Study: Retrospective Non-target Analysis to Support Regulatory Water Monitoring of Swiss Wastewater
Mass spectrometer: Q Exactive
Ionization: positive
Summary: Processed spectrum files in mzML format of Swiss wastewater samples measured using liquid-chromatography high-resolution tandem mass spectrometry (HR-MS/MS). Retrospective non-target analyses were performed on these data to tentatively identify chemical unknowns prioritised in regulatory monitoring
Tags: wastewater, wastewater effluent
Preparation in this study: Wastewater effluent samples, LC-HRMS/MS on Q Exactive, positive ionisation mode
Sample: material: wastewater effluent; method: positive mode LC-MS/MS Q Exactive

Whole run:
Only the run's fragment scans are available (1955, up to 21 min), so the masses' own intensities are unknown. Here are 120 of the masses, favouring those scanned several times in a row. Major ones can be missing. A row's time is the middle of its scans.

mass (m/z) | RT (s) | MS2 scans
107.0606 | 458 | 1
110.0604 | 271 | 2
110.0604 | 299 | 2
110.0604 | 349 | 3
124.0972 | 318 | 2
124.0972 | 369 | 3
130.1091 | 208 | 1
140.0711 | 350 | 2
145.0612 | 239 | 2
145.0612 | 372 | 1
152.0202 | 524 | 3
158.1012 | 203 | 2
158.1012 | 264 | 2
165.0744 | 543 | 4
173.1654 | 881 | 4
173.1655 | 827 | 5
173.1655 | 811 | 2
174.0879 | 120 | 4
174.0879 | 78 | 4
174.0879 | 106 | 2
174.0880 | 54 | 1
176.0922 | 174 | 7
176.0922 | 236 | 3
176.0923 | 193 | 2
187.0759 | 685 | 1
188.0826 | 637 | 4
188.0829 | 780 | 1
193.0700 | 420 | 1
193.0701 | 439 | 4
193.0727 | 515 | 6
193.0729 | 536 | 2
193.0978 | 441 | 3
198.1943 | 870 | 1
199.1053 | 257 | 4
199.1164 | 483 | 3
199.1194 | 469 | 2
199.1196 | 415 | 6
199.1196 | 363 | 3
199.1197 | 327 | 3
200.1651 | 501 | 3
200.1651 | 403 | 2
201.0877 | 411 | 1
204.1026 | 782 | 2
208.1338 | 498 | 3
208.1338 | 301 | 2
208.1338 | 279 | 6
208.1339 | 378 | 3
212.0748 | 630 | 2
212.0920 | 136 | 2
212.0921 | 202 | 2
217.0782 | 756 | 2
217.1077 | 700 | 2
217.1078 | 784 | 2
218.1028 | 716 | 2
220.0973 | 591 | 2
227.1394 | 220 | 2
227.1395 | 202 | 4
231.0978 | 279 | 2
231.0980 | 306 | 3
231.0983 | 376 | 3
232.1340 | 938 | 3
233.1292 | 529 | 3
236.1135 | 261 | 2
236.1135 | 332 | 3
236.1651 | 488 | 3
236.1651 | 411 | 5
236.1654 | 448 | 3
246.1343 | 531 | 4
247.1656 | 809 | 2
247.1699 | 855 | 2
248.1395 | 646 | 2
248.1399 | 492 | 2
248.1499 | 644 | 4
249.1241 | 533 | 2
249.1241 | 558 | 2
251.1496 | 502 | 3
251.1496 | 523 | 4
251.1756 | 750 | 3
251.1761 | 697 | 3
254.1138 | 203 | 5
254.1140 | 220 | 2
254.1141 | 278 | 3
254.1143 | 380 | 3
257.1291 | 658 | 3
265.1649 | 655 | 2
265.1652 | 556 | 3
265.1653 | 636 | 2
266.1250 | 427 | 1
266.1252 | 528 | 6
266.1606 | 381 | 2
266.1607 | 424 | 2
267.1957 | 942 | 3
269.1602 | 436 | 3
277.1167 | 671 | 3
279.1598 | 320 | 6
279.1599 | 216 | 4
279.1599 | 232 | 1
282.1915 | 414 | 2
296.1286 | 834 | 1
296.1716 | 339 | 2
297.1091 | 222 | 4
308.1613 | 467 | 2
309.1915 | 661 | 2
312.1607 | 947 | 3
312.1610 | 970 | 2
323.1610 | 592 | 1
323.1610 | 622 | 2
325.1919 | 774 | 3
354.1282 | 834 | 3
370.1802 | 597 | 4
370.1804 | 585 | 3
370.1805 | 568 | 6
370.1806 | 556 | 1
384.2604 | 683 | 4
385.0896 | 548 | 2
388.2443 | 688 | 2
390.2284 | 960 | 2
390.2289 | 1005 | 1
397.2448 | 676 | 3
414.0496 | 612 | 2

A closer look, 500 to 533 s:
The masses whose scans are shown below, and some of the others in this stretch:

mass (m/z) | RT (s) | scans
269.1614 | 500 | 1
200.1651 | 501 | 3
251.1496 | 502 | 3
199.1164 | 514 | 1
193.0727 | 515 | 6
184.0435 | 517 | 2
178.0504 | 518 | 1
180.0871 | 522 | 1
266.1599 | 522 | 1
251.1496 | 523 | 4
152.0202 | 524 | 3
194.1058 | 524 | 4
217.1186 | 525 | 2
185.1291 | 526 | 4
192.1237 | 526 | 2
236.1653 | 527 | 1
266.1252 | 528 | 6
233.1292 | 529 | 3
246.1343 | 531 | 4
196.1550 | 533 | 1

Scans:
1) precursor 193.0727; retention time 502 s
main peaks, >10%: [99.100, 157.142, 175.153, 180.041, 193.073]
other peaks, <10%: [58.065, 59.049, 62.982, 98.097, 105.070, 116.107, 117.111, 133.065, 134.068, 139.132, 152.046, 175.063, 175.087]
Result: Best ion formula, uncertain: C8H9N4O2+.

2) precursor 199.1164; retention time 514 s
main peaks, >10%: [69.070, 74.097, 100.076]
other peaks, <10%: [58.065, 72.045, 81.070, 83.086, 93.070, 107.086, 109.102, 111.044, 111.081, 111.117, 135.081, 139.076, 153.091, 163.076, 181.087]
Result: Low-mass fragments fit 111.117 C8H15+, 107.086 C8H11+, 100.076 C5H10NO+, 93.070 C7H9+, 83.086 C6H11+, 74.097 C4H12N+, 69.070 C5H9+.

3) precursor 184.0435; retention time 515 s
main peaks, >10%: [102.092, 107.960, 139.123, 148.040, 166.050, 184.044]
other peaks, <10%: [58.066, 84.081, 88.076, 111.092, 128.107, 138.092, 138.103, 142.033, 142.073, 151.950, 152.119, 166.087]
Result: Unassigned.

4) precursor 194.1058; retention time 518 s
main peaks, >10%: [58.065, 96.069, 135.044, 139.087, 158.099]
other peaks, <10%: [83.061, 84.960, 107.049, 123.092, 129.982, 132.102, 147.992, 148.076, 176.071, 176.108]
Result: Low-mass fragments fit 139.087 C7H11N2O+, 123.092 C7H11N2+, 83.061 C4H7N2+, 58.065 C3H8N+.

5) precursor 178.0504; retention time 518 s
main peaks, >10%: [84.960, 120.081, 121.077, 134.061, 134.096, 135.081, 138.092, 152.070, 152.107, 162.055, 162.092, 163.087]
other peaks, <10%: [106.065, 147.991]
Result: Best ion formula, uncertain: C9H8NO3+. This scan alone may not settle the call. Much of the strong signal is not assigned to this ion.

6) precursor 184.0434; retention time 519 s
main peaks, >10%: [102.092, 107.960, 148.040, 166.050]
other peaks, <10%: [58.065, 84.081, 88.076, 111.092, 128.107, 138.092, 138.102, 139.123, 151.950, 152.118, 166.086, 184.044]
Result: Unknown.

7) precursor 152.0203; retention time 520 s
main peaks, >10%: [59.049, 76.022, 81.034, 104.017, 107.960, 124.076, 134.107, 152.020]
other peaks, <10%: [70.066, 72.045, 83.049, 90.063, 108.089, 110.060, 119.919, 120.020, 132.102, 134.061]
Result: Best ion formula, uncertain: C4H10NOS2+. This scan alone may not settle the call.

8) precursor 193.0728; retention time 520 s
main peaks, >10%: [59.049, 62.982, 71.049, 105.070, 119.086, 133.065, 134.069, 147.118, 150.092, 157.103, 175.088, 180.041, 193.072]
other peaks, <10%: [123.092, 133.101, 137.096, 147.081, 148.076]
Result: Best ion formula, uncertain: C8H9N4O2+. This scan alone may not settle the call.

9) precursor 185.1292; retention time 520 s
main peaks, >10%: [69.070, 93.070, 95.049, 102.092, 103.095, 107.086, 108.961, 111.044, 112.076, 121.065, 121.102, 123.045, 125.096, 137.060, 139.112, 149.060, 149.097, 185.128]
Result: Best ion formula, uncertain: C9H17N2O2+.
Peaks:
m/z 69.070 C5H9+
m/z 93.070 C7H9+ (loss of C2H8N2O2)
m/z 95.049 C6H7O+ (loss of C3H10N2O)
m/z 102.092 C5H12NO+ (loss of C4H5NO)
m/z 107.086 C8H11+ (loss of CH6N2O2)
m/z 111.044 C6H7O2+ (loss of C3H10N2)
m/z 112.076 C6H10NO+ (loss of C3H7NO)
m/z 121.065 C8H9O+
m/z 125.096 C8H13O+ (loss of CH4N2O)
m/z 185.128 C9H17N2O2+ (precursor)

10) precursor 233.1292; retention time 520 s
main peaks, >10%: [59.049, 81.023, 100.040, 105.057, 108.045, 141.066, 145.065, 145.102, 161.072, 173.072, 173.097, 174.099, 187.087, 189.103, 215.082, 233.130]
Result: Best ion formula, uncertain: C13H17N2O2+.
Peaks:
m/z 59.049 C3H7O+
m/z 100.040 C4H6NO2+
m/z 105.057 C7H7N+•
m/z 108.045 C6H6NO+
m/z 141.066 C6H9N2O2+ (loss of C7H8)
m/z 145.065 C10H9O+ (loss of C3H8N2O)
m/z 145.102 C11H13+ (loss of C2H4N2O2)
m/z 161.072 C9H9N2O+ (loss of C4H8O)
m/z 173.072 C10H9N2O+ (loss of C3H8O)
m/z 173.097 C12H13O+ (loss of CH4N2O)
m/z 187.087 C11H11N2O+ (loss of C2H6O)
m/z 189.103 C11H13N2O+ (loss of C2H4O)
m/z 233.130 C13H17N2O2+ (precursor)

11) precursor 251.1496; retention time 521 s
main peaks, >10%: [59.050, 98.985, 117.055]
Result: Ion C11H23O6+, likely [M+H]+ of C11H22O6; structure open.
Peaks:
m/z 59.050 C3H7O+
m/z 117.055 C5H9O3+

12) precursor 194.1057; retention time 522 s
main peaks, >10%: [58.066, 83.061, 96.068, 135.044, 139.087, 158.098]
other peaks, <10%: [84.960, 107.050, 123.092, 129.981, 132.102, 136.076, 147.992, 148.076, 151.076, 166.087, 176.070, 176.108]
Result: Low-mass fragments fit 139.087 C7H11N2O+, 123.092 C7H11N2+, 83.061 C4H7N2+, 58.066 C3H8N+.

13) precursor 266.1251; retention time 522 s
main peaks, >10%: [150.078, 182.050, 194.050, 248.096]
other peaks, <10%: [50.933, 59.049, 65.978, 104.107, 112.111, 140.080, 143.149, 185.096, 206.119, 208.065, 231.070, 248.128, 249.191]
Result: Best ion formula, uncertain: C11H16N5O3+. This scan alone may not settle the call.

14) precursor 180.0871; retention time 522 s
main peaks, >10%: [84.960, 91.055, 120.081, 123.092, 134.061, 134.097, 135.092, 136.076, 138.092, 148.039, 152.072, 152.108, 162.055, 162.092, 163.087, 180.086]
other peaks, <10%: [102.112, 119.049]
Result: Best ion formula, uncertain: C6H14NO5+. This spectrum alone may not be enough to confirm it. Much of the strong signal is not assigned to this ion.

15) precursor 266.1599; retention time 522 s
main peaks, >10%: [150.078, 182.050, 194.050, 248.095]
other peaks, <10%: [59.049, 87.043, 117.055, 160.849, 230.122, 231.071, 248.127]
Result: Low-mass fragments fit 150.078 C6H8N5+, 59.049 C3H7O+.

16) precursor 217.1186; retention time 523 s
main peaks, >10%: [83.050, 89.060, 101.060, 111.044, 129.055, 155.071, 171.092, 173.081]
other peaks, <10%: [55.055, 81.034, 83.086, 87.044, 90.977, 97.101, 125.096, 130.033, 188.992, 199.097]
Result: Tentative formulas, best first: C9H17N2O4+, score 0.41. Low-mass fragments fit 173.081 C8H13O4+, 155.071 C8H11O3+, 129.055 C6H9O3+, 125.096 C8H13O+, 111.044 C6H7O2+, 101.060 C5H9O2+, 97.101 C7H13+, 89.060 C4H9O2+, 87.044 C4H7O2+, 83.086 C6H11+, 83.050 C5H7O+, 81.034 C5H5O+, 55.055 C4H7+. Often a marker: 89.060 (polyethylene glycol unit); isomers are possible.

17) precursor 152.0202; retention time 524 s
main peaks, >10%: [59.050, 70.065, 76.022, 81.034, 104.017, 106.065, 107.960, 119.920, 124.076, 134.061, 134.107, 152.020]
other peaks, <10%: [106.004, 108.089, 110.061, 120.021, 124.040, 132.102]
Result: Best ion formula, uncertain: C4H10NOS2+. This scan alone may not settle the call.

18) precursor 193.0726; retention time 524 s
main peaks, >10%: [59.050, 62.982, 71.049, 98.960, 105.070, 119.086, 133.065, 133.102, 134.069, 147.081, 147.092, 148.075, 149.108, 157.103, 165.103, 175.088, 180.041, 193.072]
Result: Best ion formula, uncertain: C8H9N4O2+. This scan alone may not settle the call.

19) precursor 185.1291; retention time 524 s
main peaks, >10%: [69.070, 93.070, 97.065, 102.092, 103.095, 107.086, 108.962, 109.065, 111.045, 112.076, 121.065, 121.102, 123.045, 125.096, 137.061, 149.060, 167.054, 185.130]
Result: Best ion formula, uncertain: C9H17N2O2+.
Peaks:
m/z 69.070 C5H9+
m/z 93.070 C7H9+ (loss of C2H8N2O2)
m/z 97.065 C6H9O+ (loss of C3H8N2O)
m/z 102.092 C5H12NO+ (loss of C4H5NO)
m/z 107.086 C8H11+ (loss of CH6N2O2)
m/z 109.065 C7H9O+ (loss of C2H8N2O)
m/z 111.045 C6H7O2+ (loss of C3H10N2)
m/z 112.076 C6H10NO+ (loss of C3H7NO)
m/z 121.065 C8H9O+
m/z 125.096 C8H13O+ (loss of CH4N2O)
m/z 185.130 C9H17N2O2+ (precursor)

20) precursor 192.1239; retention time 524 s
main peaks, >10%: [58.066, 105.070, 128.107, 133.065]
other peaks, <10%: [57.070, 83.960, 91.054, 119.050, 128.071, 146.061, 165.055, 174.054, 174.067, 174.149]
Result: Best ion formula, uncertain: C8H18NO4+. This spectrum alone may not be enough to confirm it.

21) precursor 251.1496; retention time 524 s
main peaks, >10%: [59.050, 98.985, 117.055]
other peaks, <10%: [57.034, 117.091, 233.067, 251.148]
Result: Ion C11H23O6+, likely [M+H]+ of C11H22O6; structure open.
Peaks:
m/z 59.050 C3H7O+
m/z 117.055 C5H9O3+
m/z 251.148 C11H23O6+ (precursor)

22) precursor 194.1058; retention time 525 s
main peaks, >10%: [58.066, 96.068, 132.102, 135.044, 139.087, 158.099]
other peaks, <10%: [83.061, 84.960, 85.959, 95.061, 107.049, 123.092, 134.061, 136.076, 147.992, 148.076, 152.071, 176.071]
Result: Low-mass fragments fit 152.071 C8H10NO2+, 139.087 C7H11N2O+, 123.092 C7H11N2+, 83.061 C4H7N2+, 58.066 C3H8N+.

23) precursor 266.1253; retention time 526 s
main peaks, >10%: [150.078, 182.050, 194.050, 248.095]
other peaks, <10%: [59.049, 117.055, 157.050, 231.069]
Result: Ion C11H16N5O3+, likely [M+H]+ of C11H15N5O3; structure open. This scan alone may not settle the call.
Structure candidates for C11H15N5O3 [M+H]+, most likely first:
20% N6-Methyl-deoxyadenosine, CNc1ncnc2c1ncn2C1CC(O)C(CO)O1
80% something else
Peaks:
m/z 59.049 C3H7O+
m/z 117.055 C5H9O3+
m/z 150.078 C6H8N5+

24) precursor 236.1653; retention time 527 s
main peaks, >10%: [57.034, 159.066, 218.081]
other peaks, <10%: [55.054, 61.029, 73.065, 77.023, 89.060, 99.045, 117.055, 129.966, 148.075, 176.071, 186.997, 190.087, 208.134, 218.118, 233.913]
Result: Low-mass fragments fit 89.060 C4H9O2+, 57.034 C3H5O+.

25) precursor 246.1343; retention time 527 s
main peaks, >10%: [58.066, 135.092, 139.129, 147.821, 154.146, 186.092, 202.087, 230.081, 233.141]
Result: Low-mass fragments fit 135.092 C8H11N2+, 58.066 C3H8N+.

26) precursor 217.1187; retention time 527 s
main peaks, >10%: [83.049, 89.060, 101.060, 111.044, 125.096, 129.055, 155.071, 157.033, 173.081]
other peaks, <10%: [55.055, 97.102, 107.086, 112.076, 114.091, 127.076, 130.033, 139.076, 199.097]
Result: Tentative formulas, best first: C9H17N2O4+, score 0.79. If right, neutral C9H16N2O4, [M+H]+. Assuming C9H17N2O4+: assigned ions: 173.081 C8H13O4+, 155.071 C8H11O3+, 139.076 C8H11O2+, 129.055 C6H9O3+, 127.076 C7H11O2+, 125.096 C8H13O+, 114.091 C6H12NO+, 112.076 C6H10NO+, 111.044 C6H7O2+, 107.086 C8H11+, 101.060 C5H9O2+, 97.102 C7H13+, 89.060 C4H9O2+, 83.049 C5H7O+, 55.055 C4H7+.

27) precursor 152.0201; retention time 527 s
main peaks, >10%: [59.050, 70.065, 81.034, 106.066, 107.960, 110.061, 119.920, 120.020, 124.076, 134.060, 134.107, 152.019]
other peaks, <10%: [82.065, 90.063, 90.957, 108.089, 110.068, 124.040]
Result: Best ion formula, uncertain: C4H10NOS2+. This scan alone may not settle the call.

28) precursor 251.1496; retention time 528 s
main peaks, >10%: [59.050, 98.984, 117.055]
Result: Ion C11H23O6+, likely [M+H]+ of C11H22O6; structure open.
Peaks:
m/z 59.050 C3H7O+
m/z 117.055 C5H9O3+

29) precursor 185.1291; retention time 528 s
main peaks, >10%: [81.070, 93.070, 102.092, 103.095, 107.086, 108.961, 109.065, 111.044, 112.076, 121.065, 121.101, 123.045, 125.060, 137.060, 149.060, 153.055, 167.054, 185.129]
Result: Best ion formula, uncertain: C9H17N2O2+.
Peaks:
m/z 81.070 C6H9+
m/z 93.070 C7H9+ (loss of C2H8N2O2)
m/z 102.092 C5H12NO+ (loss of C4H5NO)
m/z 107.086 C8H11+ (loss of CH6N2O2)
m/z 109.065 C7H9O+ (loss of C2H8N2O)
m/z 111.044 C6H7O2+ (loss of C3H10N2)
m/z 112.076 C6H10NO+ (loss of C3H7NO)
m/z 121.065 C8H9O+
m/z 125.060 C7H9O2+ (loss of C2H8N2)
m/z 185.129 C9H17N2O2+ (precursor)

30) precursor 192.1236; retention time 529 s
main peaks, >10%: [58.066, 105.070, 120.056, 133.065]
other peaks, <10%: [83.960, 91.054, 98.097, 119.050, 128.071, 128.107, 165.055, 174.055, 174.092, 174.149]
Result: Best ion formula, uncertain: C8H18NO4+. This spectrum alone may not be enough to confirm it.

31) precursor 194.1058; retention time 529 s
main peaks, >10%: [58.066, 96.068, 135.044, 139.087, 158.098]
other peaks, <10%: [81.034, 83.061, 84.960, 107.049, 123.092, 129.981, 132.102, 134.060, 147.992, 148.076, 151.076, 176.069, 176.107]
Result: Low-mass fragments fit 139.087 C7H11N2O+, 123.092 C7H11N2+, 83.061 C4H7N2+, 58.066 C3H8N+.

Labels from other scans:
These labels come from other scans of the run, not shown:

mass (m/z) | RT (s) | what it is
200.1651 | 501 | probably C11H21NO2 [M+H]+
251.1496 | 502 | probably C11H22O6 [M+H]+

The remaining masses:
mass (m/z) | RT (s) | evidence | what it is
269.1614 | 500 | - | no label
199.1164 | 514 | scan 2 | no label
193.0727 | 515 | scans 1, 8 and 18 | tentatively C8H9N4O2+
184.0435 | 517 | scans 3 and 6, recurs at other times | no label (perhaps background, or a peak's tail)
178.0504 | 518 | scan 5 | tentatively C9H8NO3+ (the spectrum may be mixed)
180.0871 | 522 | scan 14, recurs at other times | tentatively C6H14NO5+ (the spectrum may be mixed) (perhaps background, or a peak's tail)
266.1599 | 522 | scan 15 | no label
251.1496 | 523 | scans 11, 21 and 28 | probably C11H22O6 [M+H]+
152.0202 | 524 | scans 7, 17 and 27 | tentatively C4H10NOS2+
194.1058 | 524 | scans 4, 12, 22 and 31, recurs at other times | no label (perhaps background, or a peak's tail)
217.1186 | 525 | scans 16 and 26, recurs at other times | no label (perhaps background, or a peak's tail)
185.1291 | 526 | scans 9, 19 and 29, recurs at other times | tentatively C9H17N2O2+ (perhaps background, or a peak's tail)
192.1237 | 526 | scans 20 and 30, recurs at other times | tentatively C8H18NO4+ (perhaps background, or a peak's tail)
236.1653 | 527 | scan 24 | no label
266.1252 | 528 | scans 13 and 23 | probably C11H15N5O3 [M+H]+
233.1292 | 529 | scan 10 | tentatively C13H17N2O2+
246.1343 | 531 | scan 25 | no label
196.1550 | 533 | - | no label